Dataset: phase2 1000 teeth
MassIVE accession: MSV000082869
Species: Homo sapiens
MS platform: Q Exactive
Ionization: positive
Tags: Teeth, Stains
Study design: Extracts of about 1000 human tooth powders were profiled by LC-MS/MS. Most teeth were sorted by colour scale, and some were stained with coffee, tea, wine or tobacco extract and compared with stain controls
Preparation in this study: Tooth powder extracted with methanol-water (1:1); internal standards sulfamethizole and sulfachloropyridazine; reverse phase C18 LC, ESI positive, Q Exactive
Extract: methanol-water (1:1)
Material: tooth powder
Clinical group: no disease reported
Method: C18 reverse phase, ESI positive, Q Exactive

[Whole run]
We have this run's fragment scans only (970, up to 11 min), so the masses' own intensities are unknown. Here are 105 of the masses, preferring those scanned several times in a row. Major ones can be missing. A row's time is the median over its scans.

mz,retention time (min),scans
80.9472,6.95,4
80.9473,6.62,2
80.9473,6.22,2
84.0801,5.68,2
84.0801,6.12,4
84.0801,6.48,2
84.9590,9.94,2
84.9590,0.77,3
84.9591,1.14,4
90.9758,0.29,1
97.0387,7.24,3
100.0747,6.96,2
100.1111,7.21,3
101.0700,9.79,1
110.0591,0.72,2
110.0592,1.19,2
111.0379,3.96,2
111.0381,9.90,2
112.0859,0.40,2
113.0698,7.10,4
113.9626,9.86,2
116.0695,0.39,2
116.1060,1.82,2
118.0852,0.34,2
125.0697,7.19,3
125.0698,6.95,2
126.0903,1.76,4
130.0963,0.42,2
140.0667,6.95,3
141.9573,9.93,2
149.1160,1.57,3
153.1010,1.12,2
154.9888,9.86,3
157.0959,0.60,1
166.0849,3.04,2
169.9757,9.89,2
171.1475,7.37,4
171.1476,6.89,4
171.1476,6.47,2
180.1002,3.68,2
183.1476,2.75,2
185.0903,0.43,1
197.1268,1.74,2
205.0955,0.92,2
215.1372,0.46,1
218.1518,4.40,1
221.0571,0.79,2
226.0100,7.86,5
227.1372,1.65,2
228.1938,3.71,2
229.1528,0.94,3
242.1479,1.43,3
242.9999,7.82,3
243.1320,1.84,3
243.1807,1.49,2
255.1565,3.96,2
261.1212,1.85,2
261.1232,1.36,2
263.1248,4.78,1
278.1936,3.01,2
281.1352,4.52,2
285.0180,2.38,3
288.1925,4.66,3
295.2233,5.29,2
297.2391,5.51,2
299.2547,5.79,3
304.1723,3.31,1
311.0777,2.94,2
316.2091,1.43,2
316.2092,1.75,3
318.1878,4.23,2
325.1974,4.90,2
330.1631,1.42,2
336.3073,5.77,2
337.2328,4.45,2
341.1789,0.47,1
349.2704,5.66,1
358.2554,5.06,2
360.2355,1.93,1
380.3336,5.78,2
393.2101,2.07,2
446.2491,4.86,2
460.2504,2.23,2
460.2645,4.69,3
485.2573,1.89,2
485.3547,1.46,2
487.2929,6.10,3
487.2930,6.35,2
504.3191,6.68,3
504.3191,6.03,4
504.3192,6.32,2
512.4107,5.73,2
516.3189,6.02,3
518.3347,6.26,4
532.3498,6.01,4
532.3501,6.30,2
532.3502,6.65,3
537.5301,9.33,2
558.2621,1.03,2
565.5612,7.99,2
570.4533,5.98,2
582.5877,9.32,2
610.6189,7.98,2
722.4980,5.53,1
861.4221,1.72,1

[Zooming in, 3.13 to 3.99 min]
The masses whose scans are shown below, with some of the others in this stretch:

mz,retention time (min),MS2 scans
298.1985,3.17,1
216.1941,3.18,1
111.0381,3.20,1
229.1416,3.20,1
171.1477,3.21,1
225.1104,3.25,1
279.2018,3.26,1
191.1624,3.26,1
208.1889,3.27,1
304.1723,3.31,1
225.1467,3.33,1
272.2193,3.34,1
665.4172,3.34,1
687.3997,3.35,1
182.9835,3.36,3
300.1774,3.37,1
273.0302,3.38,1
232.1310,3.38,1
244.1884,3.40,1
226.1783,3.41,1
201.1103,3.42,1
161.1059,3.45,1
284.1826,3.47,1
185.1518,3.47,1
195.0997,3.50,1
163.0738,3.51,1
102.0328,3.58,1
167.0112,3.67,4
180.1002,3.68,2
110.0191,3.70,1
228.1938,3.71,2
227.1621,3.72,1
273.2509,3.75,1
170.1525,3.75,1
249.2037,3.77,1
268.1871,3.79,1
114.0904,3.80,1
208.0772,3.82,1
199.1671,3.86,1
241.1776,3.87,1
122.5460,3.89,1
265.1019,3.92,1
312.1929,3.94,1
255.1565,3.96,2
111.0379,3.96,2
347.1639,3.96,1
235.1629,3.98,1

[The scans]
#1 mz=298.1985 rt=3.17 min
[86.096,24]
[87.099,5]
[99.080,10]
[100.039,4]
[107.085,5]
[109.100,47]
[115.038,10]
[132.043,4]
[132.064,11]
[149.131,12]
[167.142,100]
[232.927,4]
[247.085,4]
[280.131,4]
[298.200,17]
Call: Best ion formula, uncertain: C16H28NO4+.

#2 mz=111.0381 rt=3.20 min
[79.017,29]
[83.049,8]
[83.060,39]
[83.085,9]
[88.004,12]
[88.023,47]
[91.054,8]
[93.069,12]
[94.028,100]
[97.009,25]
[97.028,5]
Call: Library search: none. Formula: undetermined.

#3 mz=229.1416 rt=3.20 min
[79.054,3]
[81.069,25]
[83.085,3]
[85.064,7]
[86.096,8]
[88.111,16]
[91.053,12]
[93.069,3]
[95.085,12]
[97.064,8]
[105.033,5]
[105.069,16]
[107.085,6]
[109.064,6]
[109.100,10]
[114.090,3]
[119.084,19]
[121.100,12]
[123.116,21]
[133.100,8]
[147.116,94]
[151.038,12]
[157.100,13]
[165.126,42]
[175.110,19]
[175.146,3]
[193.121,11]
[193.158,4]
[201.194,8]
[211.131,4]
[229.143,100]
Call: Probably FA 12:2;O2, C12H20O4, as [M+H]+.

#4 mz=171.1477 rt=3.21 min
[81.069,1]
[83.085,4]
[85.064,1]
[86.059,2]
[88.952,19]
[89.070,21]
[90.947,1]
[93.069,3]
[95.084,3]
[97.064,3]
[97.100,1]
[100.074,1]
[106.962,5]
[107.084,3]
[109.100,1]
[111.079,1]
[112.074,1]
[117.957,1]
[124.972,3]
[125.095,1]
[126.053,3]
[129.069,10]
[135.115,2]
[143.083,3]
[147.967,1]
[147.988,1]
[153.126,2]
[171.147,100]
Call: Assigned product ions: 107.084 C8H11+, 97.064 C6H9O+, 95.084 C7H11+, 93.069 C7H9+, 89.070 C3H9N2O+, 83.085 C6H11+. C9H19N2O+; most likely C9H18N2O as [M+H]+. No structure assigned.

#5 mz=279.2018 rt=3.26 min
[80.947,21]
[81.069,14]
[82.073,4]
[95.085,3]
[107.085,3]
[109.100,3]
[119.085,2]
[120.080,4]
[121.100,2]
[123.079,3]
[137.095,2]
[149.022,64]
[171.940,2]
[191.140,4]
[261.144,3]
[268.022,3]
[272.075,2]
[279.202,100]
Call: Ion formula C14H28N2NaO2+; adduct and structure open. Another ion of the same compound would help confirm this.

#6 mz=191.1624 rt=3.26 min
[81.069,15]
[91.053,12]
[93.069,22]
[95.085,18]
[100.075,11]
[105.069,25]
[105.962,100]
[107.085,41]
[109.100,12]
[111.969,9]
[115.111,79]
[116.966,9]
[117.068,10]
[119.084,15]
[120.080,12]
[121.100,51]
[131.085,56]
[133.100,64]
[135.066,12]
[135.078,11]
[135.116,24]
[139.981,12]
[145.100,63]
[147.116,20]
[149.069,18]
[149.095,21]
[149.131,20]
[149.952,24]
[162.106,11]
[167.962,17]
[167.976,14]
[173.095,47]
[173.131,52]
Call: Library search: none. Formula: undetermined. Fragments with one fitting formula: 115.111 C7H15O+.

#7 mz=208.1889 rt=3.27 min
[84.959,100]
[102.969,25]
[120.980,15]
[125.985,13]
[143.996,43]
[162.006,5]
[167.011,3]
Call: Best ion formula, uncertain: C10H26NO3+. Another ion of the same compound would help confirm this. Some main peaks are unassigned, so the spectrum may be mixed.

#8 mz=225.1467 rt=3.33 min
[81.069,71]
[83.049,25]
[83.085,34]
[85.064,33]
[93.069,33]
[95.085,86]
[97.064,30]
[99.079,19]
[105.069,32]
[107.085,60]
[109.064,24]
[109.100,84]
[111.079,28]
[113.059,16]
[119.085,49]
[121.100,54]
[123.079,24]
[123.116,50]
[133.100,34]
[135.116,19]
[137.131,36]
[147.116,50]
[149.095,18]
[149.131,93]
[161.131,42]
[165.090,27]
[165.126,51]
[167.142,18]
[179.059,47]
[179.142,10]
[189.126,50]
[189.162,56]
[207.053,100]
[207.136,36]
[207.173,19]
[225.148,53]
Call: Ion formula C13H21O3+; adduct and structure open.

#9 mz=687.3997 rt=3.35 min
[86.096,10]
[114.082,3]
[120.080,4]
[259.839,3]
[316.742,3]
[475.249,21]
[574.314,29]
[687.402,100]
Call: C33H56N6NaO8+; most likely C33H56N6O8 as [M+Na]+. No structure assigned. This scan alone may not settle the call.

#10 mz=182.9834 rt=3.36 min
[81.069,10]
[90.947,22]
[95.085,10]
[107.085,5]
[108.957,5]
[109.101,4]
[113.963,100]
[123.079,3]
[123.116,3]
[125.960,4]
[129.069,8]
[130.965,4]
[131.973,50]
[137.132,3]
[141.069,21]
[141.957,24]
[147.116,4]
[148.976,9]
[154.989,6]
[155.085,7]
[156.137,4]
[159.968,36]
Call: Likely inorganic or metal-containing ion.

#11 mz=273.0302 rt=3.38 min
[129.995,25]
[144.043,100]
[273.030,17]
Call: Likely Indolokine A5, O=C(O)c1csc(C(=O)c2c[nH]c3ccccc23)n1 (C13H8N2O3S, [M+H]+).
Ranked candidates for C13H8N2O3S [M+H]+:
  Indolokine A5, O=C(O)c1csc(C(=O)c2c[nH]c3ccccc23)n1: 0.73
  1H-indole-3-carbonyl 1,3-thiazole-4-carboxylate, O=C(OC(=O)c1c[nH]c2ccccc12)c1cscn1: 0.03
  something else: 0.24

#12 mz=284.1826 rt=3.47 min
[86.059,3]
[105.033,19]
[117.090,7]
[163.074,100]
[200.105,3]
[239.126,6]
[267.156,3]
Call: Fragments: 117.090 C6H13O2+, 105.033 C7H5O+. Best ion formula, uncertain: C15H26NO4+. Some main peaks are unassigned, so the spectrum may be mixed.

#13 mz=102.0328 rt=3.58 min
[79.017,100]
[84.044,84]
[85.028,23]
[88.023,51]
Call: Ion formula C7H4N+; adduct and structure open. Another ion of the same compound would help confirm this.

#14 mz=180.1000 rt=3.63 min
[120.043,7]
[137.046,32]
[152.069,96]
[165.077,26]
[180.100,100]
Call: Assigned ions: 152.069 C8H10NO2+, 120.043 C7H6NO+. Tentatively ethyl 4-(methylamino)benzoate, CCOC(=O)c1ccc(NC)cc1 (C10H13NO2, [M+H]+).
Ranked candidates for C10H13NO2 [M+H]+:
  ethyl 4-(methylamino)benzoate, CCOC(=O)c1ccc(NC)cc1: 0.54
  something else: 0.46

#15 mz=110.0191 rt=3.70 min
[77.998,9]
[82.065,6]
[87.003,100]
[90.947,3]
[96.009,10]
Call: Likely inorganic or metal-containing ion. This scan alone may not settle the call.

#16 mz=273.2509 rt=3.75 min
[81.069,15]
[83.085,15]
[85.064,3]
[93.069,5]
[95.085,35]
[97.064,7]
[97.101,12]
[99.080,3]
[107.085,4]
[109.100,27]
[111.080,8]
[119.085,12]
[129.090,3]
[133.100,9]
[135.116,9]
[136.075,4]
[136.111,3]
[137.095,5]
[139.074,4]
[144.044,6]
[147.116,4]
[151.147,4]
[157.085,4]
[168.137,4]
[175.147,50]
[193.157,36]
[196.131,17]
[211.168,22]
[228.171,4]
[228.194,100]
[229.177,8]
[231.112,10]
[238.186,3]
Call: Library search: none. Formula: undetermined. Precursor loses C2H7N to 228.194.

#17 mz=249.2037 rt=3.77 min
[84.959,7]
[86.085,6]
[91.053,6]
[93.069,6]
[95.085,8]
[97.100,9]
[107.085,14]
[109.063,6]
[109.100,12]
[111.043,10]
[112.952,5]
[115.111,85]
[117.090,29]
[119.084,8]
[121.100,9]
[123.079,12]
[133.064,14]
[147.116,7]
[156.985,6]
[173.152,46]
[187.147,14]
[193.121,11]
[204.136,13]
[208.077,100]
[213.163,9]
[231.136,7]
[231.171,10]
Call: Fragments: 173.152 C10H21O2+, 123.079 C8H11O+, 117.090 C6H13O2+, 115.111 C7H15O+, 109.100 C8H13+, 107.085 C8H11+. C13H29O4+; most likely C13H28O4 as [M+H]+. No structure assigned.
Ranked candidates for C13H28O4 [M+H]+:
  Tri(propylene glycol) butyl ether, CCCCOCC(C)OCC(C)OCC(C)O: 0.18
  2-[2-(2-butoxypropoxy)propoxy]propan-1-ol, CCCCOC(C)COC(C)COC(C)CO: 0.05
  3-[3-(3-butoxypropoxy)propoxy]propan-1-ol, CCCCOCCCOCCCOCCCO: 0.04
  something else: 0.73

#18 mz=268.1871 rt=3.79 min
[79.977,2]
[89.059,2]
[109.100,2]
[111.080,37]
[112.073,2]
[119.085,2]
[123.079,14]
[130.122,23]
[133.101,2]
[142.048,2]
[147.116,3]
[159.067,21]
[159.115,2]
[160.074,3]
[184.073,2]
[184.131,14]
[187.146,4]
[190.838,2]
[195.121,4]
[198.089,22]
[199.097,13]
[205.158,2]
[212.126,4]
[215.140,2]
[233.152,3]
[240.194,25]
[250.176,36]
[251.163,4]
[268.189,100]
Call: Fragment formulas: 240.194 C14H26NO2+, 184.131 C10H18NO2+, 130.122 C7H16NO+, 111.080 C7H11O+. Best ion formula, uncertain: C15H26NO3+.

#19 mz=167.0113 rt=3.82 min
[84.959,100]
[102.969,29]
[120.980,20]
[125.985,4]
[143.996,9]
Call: Likely inorganic or metal-containing ion.

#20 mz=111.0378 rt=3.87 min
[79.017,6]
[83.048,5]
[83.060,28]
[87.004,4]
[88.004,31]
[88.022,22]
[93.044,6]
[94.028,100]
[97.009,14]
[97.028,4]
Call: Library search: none. Formula: undetermined.

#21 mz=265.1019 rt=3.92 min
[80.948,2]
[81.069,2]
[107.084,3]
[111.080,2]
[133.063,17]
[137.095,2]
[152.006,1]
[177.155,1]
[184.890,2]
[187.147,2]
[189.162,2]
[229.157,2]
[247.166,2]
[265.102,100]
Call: Peaks explained: 137.095 C9H13O+, 133.063 C9H9O+, 111.080 C7H11O+, 107.084 C8H11+, 81.069 C6H9+. Best ion formula, uncertain: C12H18NaO5+.
Ranked candidates for C12H18O5 [M+Na]+:
  dimethyl 2-[(1R)-3-oxocycloheptyl]propanedioate, COC(=O)C(C(=O)OC)C1CCCCC(=O)C1: 0.11
  something else: 0.89

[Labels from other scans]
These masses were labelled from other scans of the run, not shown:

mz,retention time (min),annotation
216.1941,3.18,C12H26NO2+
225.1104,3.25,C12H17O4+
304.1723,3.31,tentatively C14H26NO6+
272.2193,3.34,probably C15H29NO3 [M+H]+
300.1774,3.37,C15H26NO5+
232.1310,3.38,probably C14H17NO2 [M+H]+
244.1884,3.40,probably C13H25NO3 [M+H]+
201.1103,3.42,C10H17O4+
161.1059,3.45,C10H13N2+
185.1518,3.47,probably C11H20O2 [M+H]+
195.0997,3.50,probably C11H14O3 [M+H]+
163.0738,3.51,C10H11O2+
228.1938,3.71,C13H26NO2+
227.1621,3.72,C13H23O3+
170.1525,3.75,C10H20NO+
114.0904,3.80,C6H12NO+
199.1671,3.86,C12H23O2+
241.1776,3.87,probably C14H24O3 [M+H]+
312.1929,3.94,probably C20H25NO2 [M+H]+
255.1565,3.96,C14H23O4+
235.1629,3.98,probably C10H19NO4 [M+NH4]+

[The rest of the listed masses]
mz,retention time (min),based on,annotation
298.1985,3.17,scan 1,tentatively C16H28NO4+
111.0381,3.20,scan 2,unknown
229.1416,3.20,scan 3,"likely FA 12:2;O2, C12H20O4 [M+H]+"
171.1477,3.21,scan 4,probably C9H18N2O [M+H]+
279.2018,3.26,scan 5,probably C14H28N2NaO2+
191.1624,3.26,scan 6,unknown
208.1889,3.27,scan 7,tentatively C10H26NO3+ (the spectrum may be mixed)
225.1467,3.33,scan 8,C13H21O3+
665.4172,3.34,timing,probably [M+H]+ of the molecule that gives 687.3997 (C33H56N6O8)
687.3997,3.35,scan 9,probably C33H56N6O8 [M+Na]+
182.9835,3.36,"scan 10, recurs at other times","probably an inorganic or metal-containing ion (perhaps background, or a peak's tail)"
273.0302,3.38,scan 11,"likely Indolokine A5, C13H8N2O3S [M+H]+"
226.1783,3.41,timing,probably [M+H-H2O]+ of the molecule that gives 244.1884 (C13H25NO3)
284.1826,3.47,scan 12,tentatively C15H26NO4+ (the spectrum may be mixed)
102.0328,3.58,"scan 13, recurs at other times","probably C7H4N+ (perhaps background, or a peak's tail)"
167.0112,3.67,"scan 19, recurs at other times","probably an inorganic or metal-containing ion (perhaps background, or a peak's tail)"
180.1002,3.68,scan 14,"tentatively ethyl 4-(methylamino)benzoate, C10H13NO2 [M+H]+"
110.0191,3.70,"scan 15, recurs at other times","probably an inorganic or metal-containing ion (perhaps background, or a peak's tail)"
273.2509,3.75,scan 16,unknown
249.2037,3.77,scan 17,probably C13H28O4 [M+H]+
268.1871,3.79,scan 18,tentatively C15H26NO3+
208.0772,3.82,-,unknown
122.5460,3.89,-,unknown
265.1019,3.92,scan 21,tentatively C12H18NaO5+
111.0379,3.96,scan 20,unknown
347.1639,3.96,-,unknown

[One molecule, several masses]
- At 3.35 min, 2 masses probably come from one molecule, C33H56N6O8: 687.3997 [M+Na]+ and 665.4172 [M+H]+.
- At 3.40 min, 2 masses probably come from one molecule, C13H25NO3: 244.1884 [M+H]+ and 226.1783 [M+H-H2O]+.